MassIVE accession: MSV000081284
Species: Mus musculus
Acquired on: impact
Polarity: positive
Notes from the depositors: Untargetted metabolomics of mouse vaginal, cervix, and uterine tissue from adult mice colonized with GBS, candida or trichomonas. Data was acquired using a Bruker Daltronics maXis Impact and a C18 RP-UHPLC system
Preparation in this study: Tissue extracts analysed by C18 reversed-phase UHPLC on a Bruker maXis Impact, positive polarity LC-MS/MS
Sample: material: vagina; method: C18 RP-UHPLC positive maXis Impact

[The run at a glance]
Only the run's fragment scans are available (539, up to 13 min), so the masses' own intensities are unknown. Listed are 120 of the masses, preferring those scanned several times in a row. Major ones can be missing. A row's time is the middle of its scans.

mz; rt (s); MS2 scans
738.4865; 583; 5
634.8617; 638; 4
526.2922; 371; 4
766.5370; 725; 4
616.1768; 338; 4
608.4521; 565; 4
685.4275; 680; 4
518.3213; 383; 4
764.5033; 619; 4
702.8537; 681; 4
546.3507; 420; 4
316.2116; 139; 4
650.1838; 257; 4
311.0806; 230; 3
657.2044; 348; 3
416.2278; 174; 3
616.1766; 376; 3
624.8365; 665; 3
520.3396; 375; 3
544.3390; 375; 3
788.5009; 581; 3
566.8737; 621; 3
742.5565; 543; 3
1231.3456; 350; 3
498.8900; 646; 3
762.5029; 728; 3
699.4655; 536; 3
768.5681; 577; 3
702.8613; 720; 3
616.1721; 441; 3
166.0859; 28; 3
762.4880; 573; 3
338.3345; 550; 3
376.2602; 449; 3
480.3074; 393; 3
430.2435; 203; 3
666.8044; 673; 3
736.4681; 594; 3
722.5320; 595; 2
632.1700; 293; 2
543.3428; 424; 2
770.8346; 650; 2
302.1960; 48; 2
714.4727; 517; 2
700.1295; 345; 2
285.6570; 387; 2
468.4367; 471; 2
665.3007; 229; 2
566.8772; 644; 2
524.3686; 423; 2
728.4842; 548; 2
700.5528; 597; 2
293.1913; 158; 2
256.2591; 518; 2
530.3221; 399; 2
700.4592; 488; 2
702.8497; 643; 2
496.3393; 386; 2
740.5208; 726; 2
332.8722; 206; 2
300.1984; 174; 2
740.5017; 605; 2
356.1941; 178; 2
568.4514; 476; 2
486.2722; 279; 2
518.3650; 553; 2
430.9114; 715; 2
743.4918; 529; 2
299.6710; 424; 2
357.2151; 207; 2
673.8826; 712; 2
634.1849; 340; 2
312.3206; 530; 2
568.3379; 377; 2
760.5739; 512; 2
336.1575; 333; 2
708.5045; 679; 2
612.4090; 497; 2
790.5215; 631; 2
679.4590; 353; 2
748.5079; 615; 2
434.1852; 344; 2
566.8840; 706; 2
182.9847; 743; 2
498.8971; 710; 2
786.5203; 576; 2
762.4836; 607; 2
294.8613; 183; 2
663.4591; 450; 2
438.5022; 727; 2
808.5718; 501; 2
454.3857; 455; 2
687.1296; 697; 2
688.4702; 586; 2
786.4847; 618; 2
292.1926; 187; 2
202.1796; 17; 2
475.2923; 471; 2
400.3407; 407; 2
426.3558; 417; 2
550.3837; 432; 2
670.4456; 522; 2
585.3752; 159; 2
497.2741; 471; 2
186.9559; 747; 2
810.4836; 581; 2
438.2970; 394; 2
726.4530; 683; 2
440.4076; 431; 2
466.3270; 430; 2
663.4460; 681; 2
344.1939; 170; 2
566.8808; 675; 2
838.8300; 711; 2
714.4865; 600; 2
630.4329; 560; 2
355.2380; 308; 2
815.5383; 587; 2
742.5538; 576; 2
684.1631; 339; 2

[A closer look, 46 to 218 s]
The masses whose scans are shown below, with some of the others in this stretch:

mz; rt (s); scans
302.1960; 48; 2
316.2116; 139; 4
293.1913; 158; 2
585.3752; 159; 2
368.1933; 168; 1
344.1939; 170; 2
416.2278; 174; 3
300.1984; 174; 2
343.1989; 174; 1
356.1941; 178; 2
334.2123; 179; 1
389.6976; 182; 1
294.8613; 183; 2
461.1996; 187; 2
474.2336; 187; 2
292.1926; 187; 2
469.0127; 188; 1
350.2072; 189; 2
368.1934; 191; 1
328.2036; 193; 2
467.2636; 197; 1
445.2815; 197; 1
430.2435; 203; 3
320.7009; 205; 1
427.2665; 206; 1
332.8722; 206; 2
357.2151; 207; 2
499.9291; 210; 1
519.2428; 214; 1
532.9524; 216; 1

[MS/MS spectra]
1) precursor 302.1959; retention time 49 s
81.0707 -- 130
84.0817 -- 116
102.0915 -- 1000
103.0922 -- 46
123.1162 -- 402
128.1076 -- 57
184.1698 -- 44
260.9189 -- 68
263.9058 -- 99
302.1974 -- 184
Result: [M+H]+ of C15H27NO5; best candidate, uncertain: CC1(C)CC(OC(=O)CCC(=O)O)CC(C)(C)N1CCO.
Annotated peaks:
302.1974 C15H28NO5+ precursor
184.1698 C11H22NO+
128.1076 C7H14NO+
123.1162 C9H15+
102.0915 C5H12NO+
84.0817 C5H10N+
81.0707 C6H9+
Candidates for C15H27NO5 [M+H]+, with the chance of each:
65% CC1(C)CC(OC(=O)CCC(=O)O)CC(C)(C)N1CCO
5% CC1(C)CC(O)CC(C)(C)N1CCOC(=O)CCC(=O)O
4% CCON1C(C)(C)CC(OC(=O)CCC(=O)O)CC1(C)C
3% CC(O)N1C(C)(C)CC(OC(=O)CCC(=O)O)CC1(C)C
23% not listed

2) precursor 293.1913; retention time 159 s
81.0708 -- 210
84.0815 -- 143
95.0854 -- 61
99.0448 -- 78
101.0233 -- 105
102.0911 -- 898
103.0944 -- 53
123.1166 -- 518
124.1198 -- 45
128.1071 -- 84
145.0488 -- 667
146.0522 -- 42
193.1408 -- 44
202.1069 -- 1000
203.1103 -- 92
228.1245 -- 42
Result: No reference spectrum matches. No formula scored well. Small ions: 123.1166 C9H15+, 95.0854 C7H11+, 84.0815 C5H10N+, 81.0708 C6H9+.

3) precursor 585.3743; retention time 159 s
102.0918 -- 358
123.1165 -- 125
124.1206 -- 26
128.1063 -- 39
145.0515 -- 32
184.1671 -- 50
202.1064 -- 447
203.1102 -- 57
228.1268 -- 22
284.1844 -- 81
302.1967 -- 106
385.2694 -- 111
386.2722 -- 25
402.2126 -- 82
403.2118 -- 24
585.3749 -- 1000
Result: C30H53N2O9+; most likely C30H52N2O9 as [M+H]+. No structure assigned.
Annotated peaks:
585.3749 C30H53N2O9+ precursor
402.2126 C19H32NO8+
385.2694 C20H37N2O5+
302.1967 C15H28NO5+
284.1844 C15H26NO4+
202.1064 C9H16NO4+
128.1063 C7H14NO+
123.1165 C9H15+
102.0918 C5H12NO+

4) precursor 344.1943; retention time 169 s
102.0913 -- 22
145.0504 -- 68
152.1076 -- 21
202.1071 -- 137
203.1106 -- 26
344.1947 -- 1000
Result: Best ion formula, uncertain: C17H27N3NaO3+. This ion alone may not settle the call.
Annotated peaks:
344.1947 C17H27N3NaO3+ precursor
152.1076 C9H14NO+
102.0913 C5H12NO+

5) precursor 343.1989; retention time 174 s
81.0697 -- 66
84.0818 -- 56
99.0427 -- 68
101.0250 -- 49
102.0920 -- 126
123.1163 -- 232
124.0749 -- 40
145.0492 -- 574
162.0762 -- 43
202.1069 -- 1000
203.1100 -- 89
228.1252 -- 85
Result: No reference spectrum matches. No formula scored well. Small ions: 123.1163 C9H15+, 102.0920 C5H12NO+, 84.0818 C5H10N+, 81.0697 C6H9+.

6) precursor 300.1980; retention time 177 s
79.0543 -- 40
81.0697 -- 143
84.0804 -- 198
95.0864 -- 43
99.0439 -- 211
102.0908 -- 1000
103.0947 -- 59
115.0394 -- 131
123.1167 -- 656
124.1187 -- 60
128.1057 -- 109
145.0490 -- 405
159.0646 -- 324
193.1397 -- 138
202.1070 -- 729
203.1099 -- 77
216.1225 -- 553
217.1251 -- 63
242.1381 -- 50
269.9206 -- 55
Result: Probably not a sample metabolite as such: magnesium adduct ion, MgC12H31NO4Na+.

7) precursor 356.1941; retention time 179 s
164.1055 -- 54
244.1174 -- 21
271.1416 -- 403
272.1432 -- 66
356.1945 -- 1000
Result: C18H27N3NaO3+; most likely C18H27N3O3 as [M+Na]+. No structure assigned. This ion alone may not settle the call.
Annotated peaks:
356.1945 C18H27N3NaO3+ precursor
164.1055 C10H14NO+

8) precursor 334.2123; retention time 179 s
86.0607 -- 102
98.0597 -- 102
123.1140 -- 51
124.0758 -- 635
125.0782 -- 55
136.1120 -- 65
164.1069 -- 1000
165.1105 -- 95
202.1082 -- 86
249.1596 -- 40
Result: Elutes with scan 7, and the two masses fit one molecule, C18H27N3O3, as [M+Na]+ there and [M+H]+ here. So this ion is probably C18H28N3O3+.
Annotated peaks:
249.1596 C14H21N2O2+
164.1069 C10H14NO+
136.1120 C9H14N+
124.0758 C7H10NO+
98.0597 C5H8NO+
86.0607 C4H8NO+
Candidates for C18H27N3O3 [M+H]+, with the chance of each:
7% O=C1CCCN1C=CCC(CCN1CCCC1=O)N1CCCC1=O (in silico)
3% O=C1CCCN1C1CC(N2CCCC2=O)CC(N2CCCC2=O)C1 (in silico)
90% not listed

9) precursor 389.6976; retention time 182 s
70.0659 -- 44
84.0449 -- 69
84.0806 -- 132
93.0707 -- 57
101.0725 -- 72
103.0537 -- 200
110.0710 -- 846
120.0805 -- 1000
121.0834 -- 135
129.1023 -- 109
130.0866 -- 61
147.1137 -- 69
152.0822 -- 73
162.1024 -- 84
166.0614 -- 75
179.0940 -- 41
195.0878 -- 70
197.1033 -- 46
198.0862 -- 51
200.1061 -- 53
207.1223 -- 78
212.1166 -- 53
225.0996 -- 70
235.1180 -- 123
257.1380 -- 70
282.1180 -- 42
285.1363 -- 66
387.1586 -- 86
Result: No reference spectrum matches. No formula scored well. Small ions: 130.0866 C6H12NO2+, 120.0805 C8H10N+, 103.0537 C8H7+, 93.0707 C7H9+, 84.0806 C5H10N+, 84.0449 C4H6NO+.

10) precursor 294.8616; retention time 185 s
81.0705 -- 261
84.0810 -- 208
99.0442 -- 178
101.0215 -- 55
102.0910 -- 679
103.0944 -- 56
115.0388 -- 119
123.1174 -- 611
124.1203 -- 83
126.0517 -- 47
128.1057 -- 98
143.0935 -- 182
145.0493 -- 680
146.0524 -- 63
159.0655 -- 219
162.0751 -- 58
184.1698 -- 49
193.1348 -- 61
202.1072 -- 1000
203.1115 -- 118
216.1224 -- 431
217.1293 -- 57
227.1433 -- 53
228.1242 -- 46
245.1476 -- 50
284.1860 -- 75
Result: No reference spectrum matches. No formula scored well. Small ions: 84.0810 C5H10N+, 81.0705 C6H9+.

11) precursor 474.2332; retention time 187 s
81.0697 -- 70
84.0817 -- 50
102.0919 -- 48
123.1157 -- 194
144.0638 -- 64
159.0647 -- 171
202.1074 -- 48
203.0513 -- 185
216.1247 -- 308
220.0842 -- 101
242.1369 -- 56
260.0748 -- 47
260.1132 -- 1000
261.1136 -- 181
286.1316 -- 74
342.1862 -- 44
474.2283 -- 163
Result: Best ion formula, uncertain: C22H36NO10+.
Annotated peaks:
474.2283 C22H36NO10+ precursor
260.1132 C11H18NO6+
260.0748 C10H14NO7+
242.1369 C12H20NO4+
202.1074 C9H16NO4+
159.0647 C7H11O4+
144.0638 C6H10NO3+
123.1157 C9H15+
102.0919 C5H12NO+
84.0817 C5H10N+
81.0697 C6H9+

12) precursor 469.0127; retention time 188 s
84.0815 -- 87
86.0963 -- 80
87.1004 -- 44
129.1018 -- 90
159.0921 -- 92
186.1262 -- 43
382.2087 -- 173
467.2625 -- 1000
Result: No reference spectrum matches. No formula scored well. Small ions: 86.0963 C5H12N+, 84.0815 C5H10N+.

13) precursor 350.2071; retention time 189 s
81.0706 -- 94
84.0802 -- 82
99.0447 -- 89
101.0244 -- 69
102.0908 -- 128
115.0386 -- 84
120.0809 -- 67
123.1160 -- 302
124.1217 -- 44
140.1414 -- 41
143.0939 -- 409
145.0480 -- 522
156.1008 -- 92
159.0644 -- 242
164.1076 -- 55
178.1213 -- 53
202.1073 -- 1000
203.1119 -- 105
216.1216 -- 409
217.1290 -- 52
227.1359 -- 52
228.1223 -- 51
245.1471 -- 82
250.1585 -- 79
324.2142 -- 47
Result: Best ion formula, uncertain: C18H28N3O4+. A better scan would help confirm this.
Annotated peaks:
245.1471 C11H21N2O4+
228.1223 C11H18NO4+
216.1216 C10H18NO4+
202.1073 C9H16NO4+
178.1213 C11H16NO+
164.1076 C10H14NO+
159.0644 C7H11O4+
156.1008 C8H14NO2+
123.1160 C9H15+
120.0809 C8H10N+
115.0386 C5H7O3+
102.0908 C5H12NO+
99.0447 C5H7O2+
84.0802 C5H10N+
81.0706 C6H9+
Candidates for C18H27N3O4 [M+H]+, with the chance of each:
5% Leu-Ala-Phe, CC(C)CC(N)C(=O)NC(C)C(=O)NC(Cc1ccccc1)C(=O)O
5% Phe-Ala-Ile, CCC(C)C(NC(=O)C(C)NC(=O)C(N)Cc1ccccc1)C(=O)O
4% Phe-Ile-Ala, CCC(C)C(NC(=O)C(N)Cc1ccccc1)C(=O)NC(C)C(=O)O
3% Ala-Phe-Leu, CC(C)CC(NC(=O)C(Cc1ccccc1)NC(=O)C(C)N)C(=O)O
3% Phe-Leu-Ala, CC(C)CC(NC(=O)C(N)Cc1ccccc1)C(=O)NC(C)C(=O)O
80% not listed

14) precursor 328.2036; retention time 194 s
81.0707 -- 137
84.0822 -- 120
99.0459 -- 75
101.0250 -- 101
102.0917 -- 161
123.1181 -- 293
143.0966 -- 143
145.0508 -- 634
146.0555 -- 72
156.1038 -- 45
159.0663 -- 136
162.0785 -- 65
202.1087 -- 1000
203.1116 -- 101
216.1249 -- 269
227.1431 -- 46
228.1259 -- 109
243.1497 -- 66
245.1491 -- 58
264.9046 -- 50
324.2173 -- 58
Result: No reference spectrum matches. No formula scored well. Small ions: 102.0917 C5H12NO+, 81.0707 C6H9+.

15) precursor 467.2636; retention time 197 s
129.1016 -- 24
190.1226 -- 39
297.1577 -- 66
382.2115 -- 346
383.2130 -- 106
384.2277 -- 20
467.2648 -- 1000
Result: Best ion formula, uncertain: C24H36N4NaO4+.
Annotated peaks:
467.2648 C24H36N4NaO4+ precursor
384.2277 C22H30N3O3+
190.1226 C12H16NO+
129.1016 C6H13N2O+
Candidates for C24H36N4O4 [M+Na]+, with the chance of each:
7% CCCNC(=O)N(C)CC1Oc2ncc(C3=CCCC3)cc2C(=O)N(C(C)CO)CC1C
4% CC(C)NC(=O)N1CCC(CC(=O)O)C(CCN2CC3CC(C2)c2cccc(=O)n2C3)C1
89% not listed

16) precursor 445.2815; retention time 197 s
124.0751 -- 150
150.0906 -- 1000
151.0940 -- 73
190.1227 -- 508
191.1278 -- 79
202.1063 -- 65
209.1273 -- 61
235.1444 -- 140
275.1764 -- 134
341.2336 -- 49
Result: C24H37N4O4+; most likely C24H36N4O4 as [M+H]+. No structure assigned. This ion alone may not settle the call.
Annotated peaks:
341.2336 C20H29N4O+
235.1444 C13H19N2O2+
209.1273 C11H17N2O2+
202.1063 C9H16NO4+
190.1227 C12H16NO+
150.0906 C9H12NO+
124.0751 C7H10NO+

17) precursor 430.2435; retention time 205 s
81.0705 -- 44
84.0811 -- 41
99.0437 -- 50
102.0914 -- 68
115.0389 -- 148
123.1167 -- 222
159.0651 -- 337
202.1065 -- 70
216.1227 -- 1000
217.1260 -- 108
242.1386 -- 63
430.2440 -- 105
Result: [M+H]+ of C21H35NO8, probably COC(=O)CCC(=O)OCCN1C(C)(C)CC(OC(=O)CCC(=O)OC)CC1(C)C. Likely class: Carboxylic acids and derivatives.
Annotated peaks:
430.2440 C21H36NO8+ precursor
242.1386 C12H20NO4+
216.1227 C10H18NO4+
202.1065 C9H16NO4+
159.0651 C7H11O4+ from *CCOC(=O)CCC(=O)OC
123.1167 C9H15+
115.0389 C5H7O3+ from *C(=O)CCC(=O)OC
102.0914 C5H12NO+
99.0437 C5H7O2+
84.0811 C5H10N+ tetrahydropyridinium (piperidine type)
81.0705 C6H9+
Candidates for C21H35NO8 [M+H]+, with the chance of each:
78% COC(=O)CCC(=O)OCCN1C(C)(C)CC(OC(=O)CCC(=O)OC)CC1(C)C
22% not listed

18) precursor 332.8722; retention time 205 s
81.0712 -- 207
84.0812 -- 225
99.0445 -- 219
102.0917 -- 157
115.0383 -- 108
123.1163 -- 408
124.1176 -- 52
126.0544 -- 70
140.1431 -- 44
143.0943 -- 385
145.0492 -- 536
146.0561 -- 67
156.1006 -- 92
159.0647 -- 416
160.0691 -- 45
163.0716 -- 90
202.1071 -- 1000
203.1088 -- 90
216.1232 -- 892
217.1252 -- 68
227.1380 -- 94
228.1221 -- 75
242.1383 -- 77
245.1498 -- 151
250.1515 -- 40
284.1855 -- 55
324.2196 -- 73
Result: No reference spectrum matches. No formula scored well. Small ions: 123.1163 C9H15+, 115.0383 C5H7O3+, 102.0917 C5H12NO+, 99.0445 C5H7O2+, 84.0812 C5H10N+.

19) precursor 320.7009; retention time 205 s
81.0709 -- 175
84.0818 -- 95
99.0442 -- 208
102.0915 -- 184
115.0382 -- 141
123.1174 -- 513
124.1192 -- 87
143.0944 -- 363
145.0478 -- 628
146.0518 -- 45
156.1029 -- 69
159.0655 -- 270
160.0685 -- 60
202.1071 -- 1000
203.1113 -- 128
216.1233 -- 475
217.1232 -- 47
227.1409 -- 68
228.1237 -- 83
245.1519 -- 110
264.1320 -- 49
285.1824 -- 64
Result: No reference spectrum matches. No formula scored well. Small ions: 81.0709 C6H9+.

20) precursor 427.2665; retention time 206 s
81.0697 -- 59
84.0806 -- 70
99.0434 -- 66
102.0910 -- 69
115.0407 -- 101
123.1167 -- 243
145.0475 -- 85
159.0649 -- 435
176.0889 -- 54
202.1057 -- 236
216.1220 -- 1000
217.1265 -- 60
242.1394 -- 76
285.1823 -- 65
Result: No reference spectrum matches. No formula scored well. Small ions: 123.1167 C9H15+, 84.0806 C5H10N+, 81.0697 C6H9+.

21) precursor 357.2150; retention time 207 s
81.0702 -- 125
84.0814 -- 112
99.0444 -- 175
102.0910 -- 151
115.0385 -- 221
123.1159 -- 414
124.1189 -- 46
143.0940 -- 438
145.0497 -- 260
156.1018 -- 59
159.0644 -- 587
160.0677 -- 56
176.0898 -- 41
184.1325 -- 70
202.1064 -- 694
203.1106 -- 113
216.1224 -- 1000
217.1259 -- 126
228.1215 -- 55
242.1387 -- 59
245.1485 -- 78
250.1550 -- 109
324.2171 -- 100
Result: Probably not a sample metabolite as such: magnesium adduct ion, MgC17H34N2O2Cl+.

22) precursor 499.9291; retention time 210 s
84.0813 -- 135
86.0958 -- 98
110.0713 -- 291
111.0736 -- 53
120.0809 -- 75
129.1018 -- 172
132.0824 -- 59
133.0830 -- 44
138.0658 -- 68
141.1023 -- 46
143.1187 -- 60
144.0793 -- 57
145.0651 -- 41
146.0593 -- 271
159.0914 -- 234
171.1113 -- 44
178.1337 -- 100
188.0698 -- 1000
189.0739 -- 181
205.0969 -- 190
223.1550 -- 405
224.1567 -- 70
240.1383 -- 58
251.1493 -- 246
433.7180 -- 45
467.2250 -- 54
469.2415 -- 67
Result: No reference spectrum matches. No formula scored well. Small ions: 143.1187 C7H15N2O+, 120.0809 C8H10N+, 86.0958 C5H12N+, 84.0813 C5H10N+.

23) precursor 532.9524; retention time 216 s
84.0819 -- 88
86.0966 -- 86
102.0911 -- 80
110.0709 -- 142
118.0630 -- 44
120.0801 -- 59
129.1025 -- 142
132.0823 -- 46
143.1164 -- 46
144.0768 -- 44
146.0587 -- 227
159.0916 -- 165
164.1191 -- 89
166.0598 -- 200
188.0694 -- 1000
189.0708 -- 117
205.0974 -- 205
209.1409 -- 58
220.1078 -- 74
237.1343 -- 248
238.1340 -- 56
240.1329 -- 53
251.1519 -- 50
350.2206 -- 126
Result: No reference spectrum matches. No formula scored well. Small ions: 120.0801 C8H10N+, 86.0966 C5H12N+.

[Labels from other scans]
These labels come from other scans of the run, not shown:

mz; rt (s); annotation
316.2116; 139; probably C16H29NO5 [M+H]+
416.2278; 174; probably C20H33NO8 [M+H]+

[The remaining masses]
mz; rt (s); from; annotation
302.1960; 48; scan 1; tentatively CC1(C)CC(OC(=O)CCC(=O)O)CC(C)(C)N1CCO, C15H27NO5 [M+H]+, usually a lab contaminant
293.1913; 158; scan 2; unlabelled
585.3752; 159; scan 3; probably C30H52N2O9 [M+H]+
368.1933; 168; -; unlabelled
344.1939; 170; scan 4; tentatively C17H27N3NaO3+
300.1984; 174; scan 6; probably a magnesium adduct ion
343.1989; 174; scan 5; unlabelled
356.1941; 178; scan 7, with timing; probably [M+Na]+ of the molecule that gives 334.2123 (C18H27N3O3)
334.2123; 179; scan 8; probably C18H27N3O3 [M+H]+
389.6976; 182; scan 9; unlabelled
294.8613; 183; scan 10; unlabelled
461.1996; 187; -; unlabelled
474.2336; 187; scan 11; tentatively C22H36NO10+
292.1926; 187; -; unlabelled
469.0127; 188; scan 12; unlabelled
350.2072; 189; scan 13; tentatively C18H28N3O4+
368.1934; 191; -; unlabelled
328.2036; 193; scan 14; unlabelled
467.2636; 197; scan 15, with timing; probably [M+Na]+ of the molecule that gives 445.2815 (C24H36N4O4)
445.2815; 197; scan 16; probably C24H36N4O4 [M+H]+
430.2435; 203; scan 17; likely COC(=O)CCC(=O)OCCN1C(C)(C)CC(OC(=O)CCC(=O)OC)CC1(C)C, C21H35NO8 [M+H]+, usually a lab contaminant
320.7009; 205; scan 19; unlabelled
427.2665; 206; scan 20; unlabelled
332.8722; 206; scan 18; unlabelled
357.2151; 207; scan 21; probably a magnesium adduct ion
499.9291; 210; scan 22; unlabelled
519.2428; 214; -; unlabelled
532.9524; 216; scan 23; unlabelled

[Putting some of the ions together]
- At 179 s, 2 masses probably come from one molecule, C18H27N3O3: 334.2123 [M+H]+ and 356.1941 [M+Na]+.
- At 197 s, 2 masses probably come from one molecule, C24H36N4O4: 445.2815 [M+H]+ and 467.2636 [M+Na]+.